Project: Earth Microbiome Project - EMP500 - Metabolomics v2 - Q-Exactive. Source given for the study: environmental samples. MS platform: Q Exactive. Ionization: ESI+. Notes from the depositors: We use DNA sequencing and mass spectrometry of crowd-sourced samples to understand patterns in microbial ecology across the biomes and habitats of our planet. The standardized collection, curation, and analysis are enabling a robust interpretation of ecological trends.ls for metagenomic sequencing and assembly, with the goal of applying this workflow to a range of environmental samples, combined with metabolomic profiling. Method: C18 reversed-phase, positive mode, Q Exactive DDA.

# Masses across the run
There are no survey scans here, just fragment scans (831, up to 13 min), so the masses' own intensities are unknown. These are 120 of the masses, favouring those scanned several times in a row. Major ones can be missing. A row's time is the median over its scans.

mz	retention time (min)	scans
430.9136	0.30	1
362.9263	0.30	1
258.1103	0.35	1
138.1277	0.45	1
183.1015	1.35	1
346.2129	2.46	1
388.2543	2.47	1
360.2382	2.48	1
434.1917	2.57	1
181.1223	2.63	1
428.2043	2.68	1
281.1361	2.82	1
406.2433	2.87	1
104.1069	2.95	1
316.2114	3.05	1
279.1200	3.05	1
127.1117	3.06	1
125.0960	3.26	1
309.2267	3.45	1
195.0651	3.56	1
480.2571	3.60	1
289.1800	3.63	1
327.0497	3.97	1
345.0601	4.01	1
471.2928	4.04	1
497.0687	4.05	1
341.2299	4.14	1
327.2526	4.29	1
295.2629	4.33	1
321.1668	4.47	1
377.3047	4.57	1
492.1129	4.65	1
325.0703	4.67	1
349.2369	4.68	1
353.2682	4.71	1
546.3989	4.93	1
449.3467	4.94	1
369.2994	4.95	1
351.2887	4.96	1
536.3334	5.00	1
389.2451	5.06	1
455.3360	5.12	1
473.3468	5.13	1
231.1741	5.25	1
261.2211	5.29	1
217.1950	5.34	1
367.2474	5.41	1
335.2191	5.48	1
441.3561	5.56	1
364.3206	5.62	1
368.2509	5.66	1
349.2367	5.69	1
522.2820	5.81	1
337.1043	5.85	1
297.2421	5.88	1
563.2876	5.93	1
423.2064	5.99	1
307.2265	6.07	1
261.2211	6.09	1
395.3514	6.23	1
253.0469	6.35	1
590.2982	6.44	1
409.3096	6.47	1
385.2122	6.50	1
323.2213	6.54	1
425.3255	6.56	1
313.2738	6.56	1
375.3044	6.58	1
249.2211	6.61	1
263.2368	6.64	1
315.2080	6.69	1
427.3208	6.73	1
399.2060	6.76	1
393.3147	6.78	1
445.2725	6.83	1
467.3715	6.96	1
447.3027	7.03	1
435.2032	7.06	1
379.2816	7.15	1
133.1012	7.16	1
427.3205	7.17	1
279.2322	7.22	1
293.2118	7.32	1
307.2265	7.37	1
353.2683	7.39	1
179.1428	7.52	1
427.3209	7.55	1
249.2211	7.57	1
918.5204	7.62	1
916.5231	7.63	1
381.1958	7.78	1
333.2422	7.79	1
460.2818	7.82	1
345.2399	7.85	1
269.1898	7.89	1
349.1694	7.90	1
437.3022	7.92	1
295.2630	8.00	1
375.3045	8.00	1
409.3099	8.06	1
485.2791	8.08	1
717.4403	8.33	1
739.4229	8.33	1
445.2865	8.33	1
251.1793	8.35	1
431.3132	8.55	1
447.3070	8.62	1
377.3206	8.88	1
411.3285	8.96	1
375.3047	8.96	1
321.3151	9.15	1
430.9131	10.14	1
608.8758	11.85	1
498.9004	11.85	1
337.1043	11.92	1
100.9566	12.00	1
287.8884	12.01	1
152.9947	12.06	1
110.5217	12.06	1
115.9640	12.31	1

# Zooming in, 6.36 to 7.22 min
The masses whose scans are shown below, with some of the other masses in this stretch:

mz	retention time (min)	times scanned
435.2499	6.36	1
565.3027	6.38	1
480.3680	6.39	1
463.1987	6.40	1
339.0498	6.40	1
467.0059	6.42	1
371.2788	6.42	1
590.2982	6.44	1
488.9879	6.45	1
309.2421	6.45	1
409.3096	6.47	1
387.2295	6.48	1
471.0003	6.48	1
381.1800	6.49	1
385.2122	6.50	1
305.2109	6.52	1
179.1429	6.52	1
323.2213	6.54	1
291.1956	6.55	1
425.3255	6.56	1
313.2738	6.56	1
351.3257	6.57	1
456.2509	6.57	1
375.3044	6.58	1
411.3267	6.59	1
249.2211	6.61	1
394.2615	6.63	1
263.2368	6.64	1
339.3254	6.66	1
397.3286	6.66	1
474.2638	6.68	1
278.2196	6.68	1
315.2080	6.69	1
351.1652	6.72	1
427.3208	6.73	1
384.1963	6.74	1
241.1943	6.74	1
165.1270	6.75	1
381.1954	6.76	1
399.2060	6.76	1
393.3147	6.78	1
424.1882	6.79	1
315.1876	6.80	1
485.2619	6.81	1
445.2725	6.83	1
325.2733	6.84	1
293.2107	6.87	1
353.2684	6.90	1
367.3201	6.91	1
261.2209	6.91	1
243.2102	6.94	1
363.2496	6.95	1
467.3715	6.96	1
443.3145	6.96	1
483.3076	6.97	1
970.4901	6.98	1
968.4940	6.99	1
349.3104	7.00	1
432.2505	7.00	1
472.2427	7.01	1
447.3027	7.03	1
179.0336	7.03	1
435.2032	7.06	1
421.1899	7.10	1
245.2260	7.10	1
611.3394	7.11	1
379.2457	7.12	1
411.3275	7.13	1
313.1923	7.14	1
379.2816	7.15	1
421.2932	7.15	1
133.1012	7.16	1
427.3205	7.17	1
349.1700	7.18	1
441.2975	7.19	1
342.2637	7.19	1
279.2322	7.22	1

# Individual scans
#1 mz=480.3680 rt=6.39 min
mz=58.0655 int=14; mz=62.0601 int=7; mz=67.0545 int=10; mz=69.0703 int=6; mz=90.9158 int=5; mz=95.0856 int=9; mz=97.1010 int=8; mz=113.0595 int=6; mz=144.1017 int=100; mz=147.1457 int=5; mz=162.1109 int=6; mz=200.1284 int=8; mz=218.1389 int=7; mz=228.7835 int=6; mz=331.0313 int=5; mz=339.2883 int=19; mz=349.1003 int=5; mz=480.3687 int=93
Tentative composition C28H50NO5+. Confidence 0.51.
Fragment ions: 480.3687 C28H50NO5+ (precursor) | 339.2883 C21H39O3+ loss of C7H11NO2 | 218.1389 C10H20NO4+ | 200.1284 C10H18NO3+ | 144.1017 C7H14NO2+ | 113.0595 C6H9O2+ | 97.1010 C7H13+ | 95.0856 C7H11+ | 69.0703 C5H9+ | 67.0545 C5H7+ | 62.0601 C2H8NO+ | 58.0655 C3H8N+

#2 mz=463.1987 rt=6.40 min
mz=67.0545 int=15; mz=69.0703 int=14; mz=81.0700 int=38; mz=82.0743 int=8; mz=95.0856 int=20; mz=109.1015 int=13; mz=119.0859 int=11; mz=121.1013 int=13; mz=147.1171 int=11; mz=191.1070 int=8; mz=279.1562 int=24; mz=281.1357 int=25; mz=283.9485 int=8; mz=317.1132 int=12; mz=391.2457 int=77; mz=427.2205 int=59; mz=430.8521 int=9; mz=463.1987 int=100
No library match. No confident formula. Fragments with one fitting formula: 119.0859 C9H11+, 109.1015 C8H13+, 95.0856 C7H11+, 81.0700 C6H9+, 69.0703 C5H9+, 67.0545 C5H7+.

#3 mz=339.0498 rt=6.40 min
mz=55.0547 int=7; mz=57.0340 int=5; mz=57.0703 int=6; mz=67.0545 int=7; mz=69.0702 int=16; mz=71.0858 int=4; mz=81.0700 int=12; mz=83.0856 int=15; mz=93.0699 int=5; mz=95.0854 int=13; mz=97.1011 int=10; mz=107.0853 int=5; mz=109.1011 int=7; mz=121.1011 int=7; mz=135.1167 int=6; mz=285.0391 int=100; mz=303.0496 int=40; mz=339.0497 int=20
Tentative composition C18H11O7+. Confidence 0.50.
Fragment ions: 339.0497 C18H11O7+ (precursor) | 285.0391 C15H9O6+ loss of C3H2O
Possible structures for C18H14O9 [M+H-2H2O]+ (probability): Protocetraric acid, Cc1cc(O)c(C=O)c2c1C(=O)Oc1c(CO)c(O)c(C(=O)O)c(C)c1O2 12% | something else 88%

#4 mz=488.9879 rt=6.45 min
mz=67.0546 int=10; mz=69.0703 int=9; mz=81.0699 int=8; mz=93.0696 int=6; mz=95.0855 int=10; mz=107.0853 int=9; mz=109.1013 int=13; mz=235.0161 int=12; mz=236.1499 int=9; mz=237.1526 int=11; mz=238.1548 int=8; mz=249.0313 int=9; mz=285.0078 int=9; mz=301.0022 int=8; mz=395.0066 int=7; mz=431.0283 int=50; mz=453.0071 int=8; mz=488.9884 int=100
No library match. No confident formula. Fragments with one fitting formula: 109.1013 C8H13+, 107.0853 C8H11+, 95.0855 C7H11+, 93.0696 C7H9+, 81.0699 C6H9+, 69.0703 C5H9+, 67.0546 C5H7+.

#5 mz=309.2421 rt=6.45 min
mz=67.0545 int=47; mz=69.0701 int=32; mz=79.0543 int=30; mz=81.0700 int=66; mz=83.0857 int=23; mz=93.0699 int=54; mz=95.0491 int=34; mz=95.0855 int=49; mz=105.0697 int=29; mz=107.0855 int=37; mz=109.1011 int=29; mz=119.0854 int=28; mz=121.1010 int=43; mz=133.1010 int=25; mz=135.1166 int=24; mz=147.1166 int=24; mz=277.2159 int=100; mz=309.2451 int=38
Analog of FA 18:3;O; mass difference +14.0157, +CH2. That gives C19H32O3 ([M+H]+). Probably one more CH2 (methylated form or homolog); the site is not known. The link is tentative.
Fragment ions: 309.2451 C19H33O3+ (precursor) | 277.2159 C18H29O2+ loss of CH4O | 119.0854 C9H11+ loss of C10H22O3 | 109.1011 C8H13+ | 107.0855 C8H11+ | 105.0697 C8H9+ | 95.0855 C7H11+ | 95.0491 C6H7O+ | 93.0699 C7H9+ | 83.0857 C6H11+ | 81.0700 C6H9+ | 79.0543 C6H7+ | 69.0701 C5H9+ | 67.0545 C5H7+

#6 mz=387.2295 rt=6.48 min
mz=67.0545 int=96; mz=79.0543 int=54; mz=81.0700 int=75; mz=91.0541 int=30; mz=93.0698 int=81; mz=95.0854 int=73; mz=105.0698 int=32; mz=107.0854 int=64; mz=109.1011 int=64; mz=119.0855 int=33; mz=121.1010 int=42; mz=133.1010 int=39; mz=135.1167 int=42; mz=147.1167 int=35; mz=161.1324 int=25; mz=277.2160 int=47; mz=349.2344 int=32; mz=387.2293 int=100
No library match. Formula candidates: C20H36O5P+ 0.15. Fragments with one fitting formula: 161.1324 C12H17+, 119.0855 C9H11+, 109.1011 C8H13+, 107.0854 C8H11+, 105.0698 C8H9+, 95.0854 C7H11+, 93.0698 C7H9+, 91.0541 C7H7+, 81.0700 C6H9+, 79.0543 C6H7+, 67.0545 C5H7+. Possible markers: 91.0541 (benzyl or tropylium).

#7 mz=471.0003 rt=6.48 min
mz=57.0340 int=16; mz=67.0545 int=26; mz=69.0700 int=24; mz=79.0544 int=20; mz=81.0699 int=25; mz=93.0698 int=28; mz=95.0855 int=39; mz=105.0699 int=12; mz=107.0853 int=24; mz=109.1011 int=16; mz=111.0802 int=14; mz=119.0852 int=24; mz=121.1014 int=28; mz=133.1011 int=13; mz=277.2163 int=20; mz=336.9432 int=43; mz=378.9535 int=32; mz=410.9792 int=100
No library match. No confident formula. Precursor loses C2H4O2 to 410.9792. Fragments with one fitting formula: 119.0852 C9H11+, 111.0802 C7H11O+, 109.1011 C8H13+, 107.0853 C8H11+, 105.0699 C8H9+, 95.0855 C7H11+, 93.0698 C7H9+, 81.0699 C6H9+, 79.0544 C6H7+, 69.0700 C5H9+, 67.0545 C5H7+, 57.0340 C3H5O+.

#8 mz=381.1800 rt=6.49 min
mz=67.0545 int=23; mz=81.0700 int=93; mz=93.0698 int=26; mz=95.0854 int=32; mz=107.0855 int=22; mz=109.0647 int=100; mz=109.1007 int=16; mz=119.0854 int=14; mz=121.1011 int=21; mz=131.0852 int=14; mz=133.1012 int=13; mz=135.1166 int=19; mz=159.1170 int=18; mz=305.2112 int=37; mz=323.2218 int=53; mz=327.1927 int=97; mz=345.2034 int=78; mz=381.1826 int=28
Likely formula C19H31ClO4 ([M+Na]+, ion C19H31ClNaO4+). Confidence 0.95.
Fragment ions: 381.1826 C19H31ClNaO4+ (precursor) | 345.2034 C19H30NaO4+ loss of HCl | 323.2218 C19H31O4+ loss of ClNa | 305.2112 C19H29O3+ | 159.1170 C12H15+ | 131.0852 C10H11+ | 119.0854 C9H11+ | 109.1007 C8H13+ | 109.0647 C7H9O+ | 107.0855 C8H11+ | 95.0854 C7H11+ | 93.0698 C7H9+ | 81.0700 C6H9+ | 67.0545 C5H7+

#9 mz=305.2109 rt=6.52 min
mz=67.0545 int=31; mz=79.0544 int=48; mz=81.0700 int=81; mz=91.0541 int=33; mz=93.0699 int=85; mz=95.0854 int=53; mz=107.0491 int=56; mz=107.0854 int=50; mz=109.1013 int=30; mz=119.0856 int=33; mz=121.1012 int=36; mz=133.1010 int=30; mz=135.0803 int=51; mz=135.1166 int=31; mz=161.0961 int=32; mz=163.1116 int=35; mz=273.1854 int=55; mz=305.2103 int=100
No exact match. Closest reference: FA 18:3;O2 ([M+H-H2O]+ 293.2111), shifted by +12.0000 (+C). That gives C19H29O3+. The formula is firmer than the structure.
Fragment ions: 305.2103 C19H29O3+ (precursor) | 163.1116 C11H15O+ loss of C8H14O2 | 161.0961 C11H13O+ loss of C8H16O2 | 135.0803 C9H11O+ loss of C10H18O2 | 119.0856 C9H11+ loss of C10H18O3 | 109.1013 C8H13+ loss of C11H16O3 | 107.0854 C8H11+ loss of C11H18O3 | 107.0491 C7H7O+ loss of C12H22O2 | 95.0854 C7H11+ | 93.0699 C7H9+ | 91.0541 C7H7+ | 81.0700 C6H9+ | 79.0544 C6H7+ | 67.0545 C5H7+

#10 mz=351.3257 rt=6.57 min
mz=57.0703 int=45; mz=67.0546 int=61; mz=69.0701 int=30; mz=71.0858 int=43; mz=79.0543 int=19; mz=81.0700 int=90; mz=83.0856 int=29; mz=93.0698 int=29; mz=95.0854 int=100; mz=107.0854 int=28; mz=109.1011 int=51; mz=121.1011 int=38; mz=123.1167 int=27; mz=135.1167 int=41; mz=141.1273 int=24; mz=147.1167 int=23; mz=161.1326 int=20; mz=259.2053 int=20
The ion is C23H43O2+. Confidence 0.98.
Fragment ions: 161.1326 C12H17+ | 141.1273 C9H17O+ | 109.1011 C8H13+ | 107.0854 C8H11+ | 95.0854 C7H11+ | 93.0698 C7H9+ | 83.0856 C6H11+ | 81.0700 C6H9+ | 79.0543 C6H7+ | 71.0858 C5H11+ | 69.0701 C5H9+ | 67.0546 C5H7+ | 57.0703 C4H9+

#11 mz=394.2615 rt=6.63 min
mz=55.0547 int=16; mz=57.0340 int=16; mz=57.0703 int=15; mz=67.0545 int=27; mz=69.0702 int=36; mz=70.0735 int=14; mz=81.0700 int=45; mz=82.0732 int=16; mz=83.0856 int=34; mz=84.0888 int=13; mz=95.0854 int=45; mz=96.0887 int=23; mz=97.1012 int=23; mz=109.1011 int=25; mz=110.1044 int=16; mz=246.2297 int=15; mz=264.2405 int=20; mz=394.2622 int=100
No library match. Formula candidates: C19H40NO5S+ 0.28. Fragments with one fitting formula: 109.1011 C8H13+, 97.1012 C7H13+, 95.0854 C7H11+, 83.0856 C6H11+, 81.0700 C6H9+, 69.0702 C5H9+, 67.0545 C5H7+, 57.0703 C4H9+, 57.0340 C3H5O+, 55.0547 C4H7+.

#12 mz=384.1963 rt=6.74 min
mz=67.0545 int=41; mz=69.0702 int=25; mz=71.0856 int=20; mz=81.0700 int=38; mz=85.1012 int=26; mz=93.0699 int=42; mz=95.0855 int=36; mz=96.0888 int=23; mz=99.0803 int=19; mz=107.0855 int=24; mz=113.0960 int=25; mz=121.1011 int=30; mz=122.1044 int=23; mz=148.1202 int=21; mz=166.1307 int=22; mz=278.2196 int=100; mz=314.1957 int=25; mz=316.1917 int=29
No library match. No confident formula. Fragments with one fitting formula: 113.0960 C7H13O+, 107.0855 C8H11+, 99.0803 C6H11O+, 95.0855 C7H11+, 93.0699 C7H9+, 85.1012 C6H13+, 81.0700 C6H9+, 71.0856 C5H11+, 69.0702 C5H9+, 67.0545 C5H7+.

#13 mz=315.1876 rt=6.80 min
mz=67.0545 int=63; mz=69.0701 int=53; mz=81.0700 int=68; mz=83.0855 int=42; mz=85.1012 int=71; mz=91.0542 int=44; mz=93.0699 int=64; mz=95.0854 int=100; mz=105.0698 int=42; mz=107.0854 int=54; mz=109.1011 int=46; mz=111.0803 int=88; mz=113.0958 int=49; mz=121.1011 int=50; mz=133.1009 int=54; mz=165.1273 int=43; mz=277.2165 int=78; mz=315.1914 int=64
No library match. No confident formula. Fragments with one fitting formula: 113.0958 C7H13O+, 111.0803 C7H11O+, 109.1011 C8H13+, 107.0854 C8H11+, 105.0698 C8H9+, 95.0854 C7H11+, 93.0699 C7H9+, 91.0542 C7H7+, 85.1012 C6H13+, 83.0855 C6H11+, 81.0700 C6H9+, 69.0701 C5H9+, 67.0545 C5H7+. Possible markers: 91.0542 (benzyl or tropylium).

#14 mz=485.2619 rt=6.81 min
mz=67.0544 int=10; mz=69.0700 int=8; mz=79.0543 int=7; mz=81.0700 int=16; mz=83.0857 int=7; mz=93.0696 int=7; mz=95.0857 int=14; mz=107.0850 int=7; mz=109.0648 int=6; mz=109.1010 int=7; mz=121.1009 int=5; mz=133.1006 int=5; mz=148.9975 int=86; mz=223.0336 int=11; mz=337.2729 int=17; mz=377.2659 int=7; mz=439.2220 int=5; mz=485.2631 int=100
[M+Na]+ of C23H43O7P; a weak lead is CCCCCC=CCC=CCCCCCCCC(=O)OCC(O)COP(=O)(O)OCC or something close to it. Confidence 0.52. Likely class: Glycerophospholipids.
Fragment ions: 485.2631 C23H43NaO7P+ (precursor) | 439.2220 C21H37NaO6P+ loss of C2H6O | 377.2659 C21H38NaO4+ loss of C2H5O3P | 337.2729 C21H37O3+ loss of C2H6NaO4P | 223.0336 C5H13NaO6P+ | 148.9975 C2H7NaO4P+ | 109.1010 C8H13+ | 109.0648 C7H9O+ | 107.0850 C8H11+ | 95.0857 C7H11+ | 93.0696 C7H9+ | 83.0857 C6H11+ | 81.0700 C6H9+ | 79.0543 C6H7+ | 69.0700 C5H9+ | 67.0544 C5H7+
Possible structures for C23H43O7P [M+Na]+ (probability): CCCCCC=CCC=CCCCCCCCC(=O)OCC(O)COP(=O)(O)OCC 38% | CCCCCC=CCC=CCCCCCCCC(=O)OCC(O)COP(=O)(OC)OC (in silico) 8% | something else 54%

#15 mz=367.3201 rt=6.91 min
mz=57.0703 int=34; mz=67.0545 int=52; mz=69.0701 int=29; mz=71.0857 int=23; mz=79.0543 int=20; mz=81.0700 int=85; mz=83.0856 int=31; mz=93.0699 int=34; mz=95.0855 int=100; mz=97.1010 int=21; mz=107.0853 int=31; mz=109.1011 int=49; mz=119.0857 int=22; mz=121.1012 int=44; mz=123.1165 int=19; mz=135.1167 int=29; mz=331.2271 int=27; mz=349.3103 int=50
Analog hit: FA 20:2 | [M+H]+ | delta +58.0419 | +C3H6O. That gives C23H42O3 ([M+H]+). Treat the relationship as a lead only.
Fragment ions: 349.3103 C23H41O2+ loss of H2O | 119.0857 C9H11+ | 109.1011 C8H13+ | 107.0853 C8H11+ | 97.1010 C7H13+ | 95.0855 C7H11+ | 93.0699 C7H9+ | 83.0856 C6H11+ | 81.0700 C6H9+ | 79.0543 C6H7+ | 67.0545 C5H7+

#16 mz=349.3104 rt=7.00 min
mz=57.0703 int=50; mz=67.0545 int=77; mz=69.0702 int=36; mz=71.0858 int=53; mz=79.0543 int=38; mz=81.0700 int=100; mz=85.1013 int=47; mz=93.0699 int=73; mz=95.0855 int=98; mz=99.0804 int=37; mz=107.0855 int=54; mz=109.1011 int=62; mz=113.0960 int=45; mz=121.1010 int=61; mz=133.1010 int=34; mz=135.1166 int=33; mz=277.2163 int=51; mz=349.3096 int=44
The ion is C23H41O2+. Confidence 1.00.
Fragment ions: 349.3096 C23H41O2+ (precursor) | 277.2163 C18H29O2+ loss of C5H12 | 113.0960 C7H13O+ | 109.1011 C8H13+ | 107.0855 C8H11+ | 99.0804 C6H11O+ | 95.0855 C7H11+ | 93.0699 C7H9+ | 85.1013 C6H13+ | 81.0700 C6H9+ | 79.0543 C6H7+ | 71.0858 C5H11+ | 69.0702 C5H9+ | 67.0545 C5H7+ | 57.0703 C4H9+

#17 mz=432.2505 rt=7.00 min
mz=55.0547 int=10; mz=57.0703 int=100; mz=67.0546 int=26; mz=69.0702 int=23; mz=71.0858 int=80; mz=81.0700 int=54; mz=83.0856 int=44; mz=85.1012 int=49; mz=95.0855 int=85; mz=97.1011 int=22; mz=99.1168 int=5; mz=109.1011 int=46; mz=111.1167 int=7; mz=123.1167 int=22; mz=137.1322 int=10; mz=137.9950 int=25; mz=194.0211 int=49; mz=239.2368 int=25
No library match. Formula candidates: C21H39NO6P+ 0.43. Fragments with one fitting formula: 137.1322 C10H17+, 111.1167 C8H15+, 109.1011 C8H13+, 99.1168 C7H15+, 97.1011 C7H13+, 95.0855 C7H11+, 85.1012 C6H13+, 83.0856 C6H11+, 81.0700 C6H9+, 71.0858 C5H11+, 69.0702 C5H9+, 67.0546 C5H7+, 57.0703 C4H9+, 55.0547 C4H7+.

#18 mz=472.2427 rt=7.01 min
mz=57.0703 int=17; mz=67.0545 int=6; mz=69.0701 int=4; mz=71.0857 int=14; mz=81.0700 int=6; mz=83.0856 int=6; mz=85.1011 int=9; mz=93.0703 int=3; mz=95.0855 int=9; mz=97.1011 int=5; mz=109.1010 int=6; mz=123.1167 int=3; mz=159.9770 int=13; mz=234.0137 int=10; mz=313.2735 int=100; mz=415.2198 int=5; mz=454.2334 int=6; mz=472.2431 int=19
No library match. Formula candidates: C21H40NNaO7P+ 0.21. Fragments with one fitting formula: 109.1010 C8H13+, 95.0855 C7H11+, 85.1011 C6H13+, 83.0856 C6H11+, 81.0700 C6H9+, 71.0857 C5H11+, 67.0545 C5H7+, 57.0703 C4H9+.

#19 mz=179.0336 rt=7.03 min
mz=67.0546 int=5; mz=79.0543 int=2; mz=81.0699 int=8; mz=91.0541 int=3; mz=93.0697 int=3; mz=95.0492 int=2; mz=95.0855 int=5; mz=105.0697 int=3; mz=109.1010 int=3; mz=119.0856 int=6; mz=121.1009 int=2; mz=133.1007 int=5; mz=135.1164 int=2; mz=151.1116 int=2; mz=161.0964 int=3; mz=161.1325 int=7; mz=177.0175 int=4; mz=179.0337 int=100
Tentative composition C9H7O4+.

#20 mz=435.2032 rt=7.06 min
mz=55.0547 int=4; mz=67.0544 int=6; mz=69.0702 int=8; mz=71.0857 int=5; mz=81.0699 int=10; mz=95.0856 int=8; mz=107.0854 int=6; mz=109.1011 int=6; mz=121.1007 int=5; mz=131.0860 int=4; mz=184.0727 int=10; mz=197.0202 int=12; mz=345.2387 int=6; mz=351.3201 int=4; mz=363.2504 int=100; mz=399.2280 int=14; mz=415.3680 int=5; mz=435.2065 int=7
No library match. No confident formula. Fragments with one fitting formula: 109.1011 C8H13+, 107.0854 C8H11+, 95.0856 C7H11+, 81.0699 C6H9+, 69.0702 C5H9+, 67.0544 C5H7+.

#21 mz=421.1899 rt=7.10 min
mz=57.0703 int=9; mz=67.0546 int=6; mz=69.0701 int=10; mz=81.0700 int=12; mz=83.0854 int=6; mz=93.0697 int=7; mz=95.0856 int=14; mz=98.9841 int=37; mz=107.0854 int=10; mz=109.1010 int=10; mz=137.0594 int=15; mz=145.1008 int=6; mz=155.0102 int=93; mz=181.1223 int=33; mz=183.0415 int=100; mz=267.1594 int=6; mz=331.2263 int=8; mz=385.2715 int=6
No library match. No confident formula. Fragments with one fitting formula: 109.1010 C8H13+, 107.0854 C8H11+, 95.0856 C7H11+, 93.0697 C7H9+, 83.0854 C6H11+, 81.0700 C6H9+, 69.0701 C5H9+, 67.0546 C5H7+, 57.0703 C4H9+.

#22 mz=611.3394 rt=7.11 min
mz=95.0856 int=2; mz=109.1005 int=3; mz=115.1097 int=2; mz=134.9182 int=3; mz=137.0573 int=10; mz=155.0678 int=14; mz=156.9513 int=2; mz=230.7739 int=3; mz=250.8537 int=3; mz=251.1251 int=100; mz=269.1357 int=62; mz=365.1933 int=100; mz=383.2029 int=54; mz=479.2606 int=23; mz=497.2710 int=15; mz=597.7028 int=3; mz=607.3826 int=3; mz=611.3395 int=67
Likely formula C30H52O11 ([M+Na]+, ion C30H52NaO11+). Confidence 0.97.
Fragment ions: 611.3395 C30H52NaO11+ (precursor) | 497.2710 C24H42NaO9+ loss of C6H10O2 | 479.2606 C24H40NaO8+ loss of C6H12O3 | 383.2029 C18H32NaO7+ | 365.1933 C18H30NaO6+ | 269.1357 C12H22NaO5+ | 251.1251 C12H20NaO4+ | 155.0678 C6H12NaO3+ | 137.0573 C6H10NaO2+
Possible structures for C30H52O11 [M+Na]+ (probability): CCC(C)C(O)C(=O)OC(C(=O)OC(C(=O)OC(C(=O)OC(C(=O)O)C(C)CC)C(C)CC)C(C)CC)C(C)CC (in silico) 11% | something else 89%

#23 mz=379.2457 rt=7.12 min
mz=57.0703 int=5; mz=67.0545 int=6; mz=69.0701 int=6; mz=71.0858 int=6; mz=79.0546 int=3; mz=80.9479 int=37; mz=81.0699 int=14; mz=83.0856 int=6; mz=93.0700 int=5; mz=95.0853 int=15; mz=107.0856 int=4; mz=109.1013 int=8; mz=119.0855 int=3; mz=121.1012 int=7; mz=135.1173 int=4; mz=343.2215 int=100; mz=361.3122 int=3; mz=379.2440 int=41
Tentative composition C20H36NaO5+. This ion alone may not settle the call.

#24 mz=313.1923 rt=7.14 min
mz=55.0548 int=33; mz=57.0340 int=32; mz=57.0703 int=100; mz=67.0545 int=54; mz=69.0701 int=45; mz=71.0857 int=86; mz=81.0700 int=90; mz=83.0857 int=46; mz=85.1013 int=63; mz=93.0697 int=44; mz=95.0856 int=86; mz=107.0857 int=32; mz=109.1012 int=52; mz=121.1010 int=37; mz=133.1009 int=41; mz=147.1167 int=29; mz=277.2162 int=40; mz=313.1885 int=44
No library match. Formula candidates: C17H30O3P+ 0.11. Precursor loses HCl to 277.2162. Fragments with one fitting formula: 109.1012 C8H13+, 107.0857 C8H11+, 95.0856 C7H11+, 93.0697 C7H9+, 85.1013 C6H13+, 83.0857 C6H11+, 81.0700 C6H9+, 71.0857 C5H11+, 69.0701 C5H9+, 67.0545 C5H7+, 57.0703 C4H9+, 57.0340 C3H5O+.

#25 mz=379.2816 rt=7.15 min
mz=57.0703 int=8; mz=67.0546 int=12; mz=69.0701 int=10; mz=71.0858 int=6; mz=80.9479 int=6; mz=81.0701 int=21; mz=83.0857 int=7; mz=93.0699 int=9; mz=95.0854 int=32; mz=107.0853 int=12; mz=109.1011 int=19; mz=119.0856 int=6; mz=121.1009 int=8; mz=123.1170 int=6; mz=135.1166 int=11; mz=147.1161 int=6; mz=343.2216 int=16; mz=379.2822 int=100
Tentative composition C21H40NaO4+. This ion alone may not settle the call. Confidence 0.57.
Fragment ions: 379.2822 C21H40NaO4+ (precursor) | 119.0856 C9H11+ | 109.1011 C8H13+ | 107.0853 C8H11+ | 95.0854 C7H11+ | 93.0699 C7H9+ | 83.0857 C6H11+ | 81.0701 C6H9+ | 71.0858 C5H11+ | 69.0701 C5H9+ | 67.0546 C5H7+ | 57.0703 C4H9+

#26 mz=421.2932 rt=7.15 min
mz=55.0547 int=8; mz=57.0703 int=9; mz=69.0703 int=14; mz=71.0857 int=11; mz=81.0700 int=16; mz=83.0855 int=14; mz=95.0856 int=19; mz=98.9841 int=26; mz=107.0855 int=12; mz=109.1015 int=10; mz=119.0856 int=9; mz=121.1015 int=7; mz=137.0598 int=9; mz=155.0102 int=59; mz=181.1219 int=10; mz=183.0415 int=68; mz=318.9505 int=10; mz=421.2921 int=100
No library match. No confident formula. Fragments with one fitting formula: 137.0598 C8H9O2+, 119.0856 C9H11+, 109.1015 C8H13+, 107.0855 C8H11+, 95.0856 C7H11+, 83.0855 C6H11+, 81.0700 C6H9+, 71.0857 C5H11+, 69.0703 C5H9+, 57.0703 C4H9+, 55.0547 C4H7+.

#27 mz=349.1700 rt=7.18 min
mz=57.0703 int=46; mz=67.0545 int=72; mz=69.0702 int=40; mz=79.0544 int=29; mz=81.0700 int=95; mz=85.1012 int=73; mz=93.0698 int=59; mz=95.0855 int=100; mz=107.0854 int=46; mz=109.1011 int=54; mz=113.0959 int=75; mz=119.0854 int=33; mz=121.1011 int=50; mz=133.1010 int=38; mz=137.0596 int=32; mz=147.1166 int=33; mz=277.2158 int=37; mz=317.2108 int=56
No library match. No confident formula. Fragments with one fitting formula: 137.0596 C8H9O2+, 119.0854 C9H11+, 113.0959 C7H13O+, 109.1011 C8H13+, 107.0854 C8H11+, 95.0855 C7H11+, 93.0698 C7H9+, 85.1012 C6H13+, 81.0700 C6H9+, 79.0544 C6H7+, 69.0702 C5H9+, 67.0545 C5H7+, 57.0703 C4H9+.

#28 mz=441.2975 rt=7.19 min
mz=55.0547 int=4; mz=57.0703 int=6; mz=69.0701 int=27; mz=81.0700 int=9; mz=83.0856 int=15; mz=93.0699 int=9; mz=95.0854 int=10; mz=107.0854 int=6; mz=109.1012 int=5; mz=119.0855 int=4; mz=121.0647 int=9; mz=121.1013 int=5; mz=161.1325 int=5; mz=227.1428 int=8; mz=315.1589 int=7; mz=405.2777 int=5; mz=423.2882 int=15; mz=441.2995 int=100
Tentative composition C26H42NaO4+. This spectrum alone may not be enough to confirm it. Confidence 0.59.
Fragment ions: 441.2995 C26H42NaO4+ (precursor) | 227.1428 C16H19O+ | 161.1325 C12H17+ | 121.0647 C8H9O+ | 119.0855 C9H11+ | 109.1012 C8H13+ | 107.0854 C8H11+ | 95.0854 C7H11+ | 93.0699 C7H9+ | 83.0856 C6H11+ | 81.0700 C6H9+ | 69.0701 C5H9+ | 57.0703 C4H9+ | 55.0547 C4H7+
Possible structures for C26H42O4 [M+Na]+ (probability): Diisononyl phthalate, CC(C)CCCCCCOC(=O)c1ccccc1C(=O)OCCCCCCC(C)C 40% | something else 60%

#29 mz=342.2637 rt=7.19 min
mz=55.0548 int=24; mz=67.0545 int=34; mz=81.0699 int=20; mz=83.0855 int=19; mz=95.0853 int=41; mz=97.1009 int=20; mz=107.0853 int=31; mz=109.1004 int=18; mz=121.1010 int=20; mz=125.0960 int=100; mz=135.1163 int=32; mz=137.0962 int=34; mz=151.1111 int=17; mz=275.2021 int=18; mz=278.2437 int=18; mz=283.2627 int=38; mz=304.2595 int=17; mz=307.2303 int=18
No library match. Formula candidates: C19H36NO4+ 0.71. If C19H36NO4+: peaks explained: 283.2627 C18H35O2+, 151.1111 C10H15O+, 137.0962 C9H13O+, 125.0960 C8H13O+, 109.1004 C8H13+, 107.0853 C8H11+, 97.1009 C7H13+, 95.0853 C7H11+, 83.0855 C6H11+, 81.0699 C6H9+, 67.0545 C5H7+, 55.0548 C4H7+.

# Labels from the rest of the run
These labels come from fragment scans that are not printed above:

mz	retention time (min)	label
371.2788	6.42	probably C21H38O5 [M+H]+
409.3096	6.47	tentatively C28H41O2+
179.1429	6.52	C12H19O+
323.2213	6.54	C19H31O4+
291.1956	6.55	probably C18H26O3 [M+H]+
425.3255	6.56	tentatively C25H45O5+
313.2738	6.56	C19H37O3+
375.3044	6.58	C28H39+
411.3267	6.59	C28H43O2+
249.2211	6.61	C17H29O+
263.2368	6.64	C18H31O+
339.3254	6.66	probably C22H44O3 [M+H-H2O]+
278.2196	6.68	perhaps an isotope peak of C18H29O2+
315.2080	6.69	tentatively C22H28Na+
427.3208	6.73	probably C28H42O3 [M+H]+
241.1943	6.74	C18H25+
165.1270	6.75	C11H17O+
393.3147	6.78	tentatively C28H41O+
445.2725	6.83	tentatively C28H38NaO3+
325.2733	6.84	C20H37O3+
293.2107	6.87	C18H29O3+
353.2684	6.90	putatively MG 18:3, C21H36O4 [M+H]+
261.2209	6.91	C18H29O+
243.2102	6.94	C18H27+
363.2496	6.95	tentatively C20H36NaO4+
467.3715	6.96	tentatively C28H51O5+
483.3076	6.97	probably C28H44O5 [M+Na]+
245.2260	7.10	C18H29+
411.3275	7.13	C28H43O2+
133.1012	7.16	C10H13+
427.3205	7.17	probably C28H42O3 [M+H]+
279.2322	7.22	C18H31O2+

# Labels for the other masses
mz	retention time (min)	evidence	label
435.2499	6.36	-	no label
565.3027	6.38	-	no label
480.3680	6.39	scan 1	tentatively C28H50NO5+
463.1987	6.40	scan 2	no label
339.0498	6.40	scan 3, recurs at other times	tentatively C18H11O7+ (perhaps background, or a peak's tail)
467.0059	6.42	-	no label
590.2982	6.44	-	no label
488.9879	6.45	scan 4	no label
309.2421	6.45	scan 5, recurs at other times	probably C19H32O3 [M+H]+ (perhaps background, or a peak's tail)
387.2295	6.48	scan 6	no label
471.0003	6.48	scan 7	no label
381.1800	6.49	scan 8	probably C19H31ClO4 [M+Na]+
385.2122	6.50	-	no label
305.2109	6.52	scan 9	C19H29O3+
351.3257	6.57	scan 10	C23H43O2+
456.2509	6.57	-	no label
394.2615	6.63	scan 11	no label
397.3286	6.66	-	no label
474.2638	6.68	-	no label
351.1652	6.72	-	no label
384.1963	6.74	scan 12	no label
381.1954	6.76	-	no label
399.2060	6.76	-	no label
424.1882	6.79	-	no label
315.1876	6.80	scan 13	no label
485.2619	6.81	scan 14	tentatively CCCCCC=CCC=CCCCCCCCC(=O)OCC(O)COP(=O)(O)OCC or an isomer, C23H43O7P [M+Na]+
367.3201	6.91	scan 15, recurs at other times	probably C23H42O3 [M+H]+ (perhaps background, or a peak's tail)
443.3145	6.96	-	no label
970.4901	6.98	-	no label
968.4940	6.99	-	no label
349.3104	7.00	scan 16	C23H41O2+
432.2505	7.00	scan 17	no label
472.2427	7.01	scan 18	no label
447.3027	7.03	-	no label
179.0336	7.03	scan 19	tentatively C9H7O4+
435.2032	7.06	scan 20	no label
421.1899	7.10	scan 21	no label
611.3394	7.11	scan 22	probably C30H52O11 [M+Na]+
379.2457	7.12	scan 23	tentatively C20H36NaO5+
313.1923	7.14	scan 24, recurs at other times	no label (perhaps background, or a peak's tail)
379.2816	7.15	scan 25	tentatively C21H40NaO4+
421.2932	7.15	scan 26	no label
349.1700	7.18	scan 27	no label
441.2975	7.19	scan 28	tentatively C26H42NaO4+
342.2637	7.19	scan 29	no label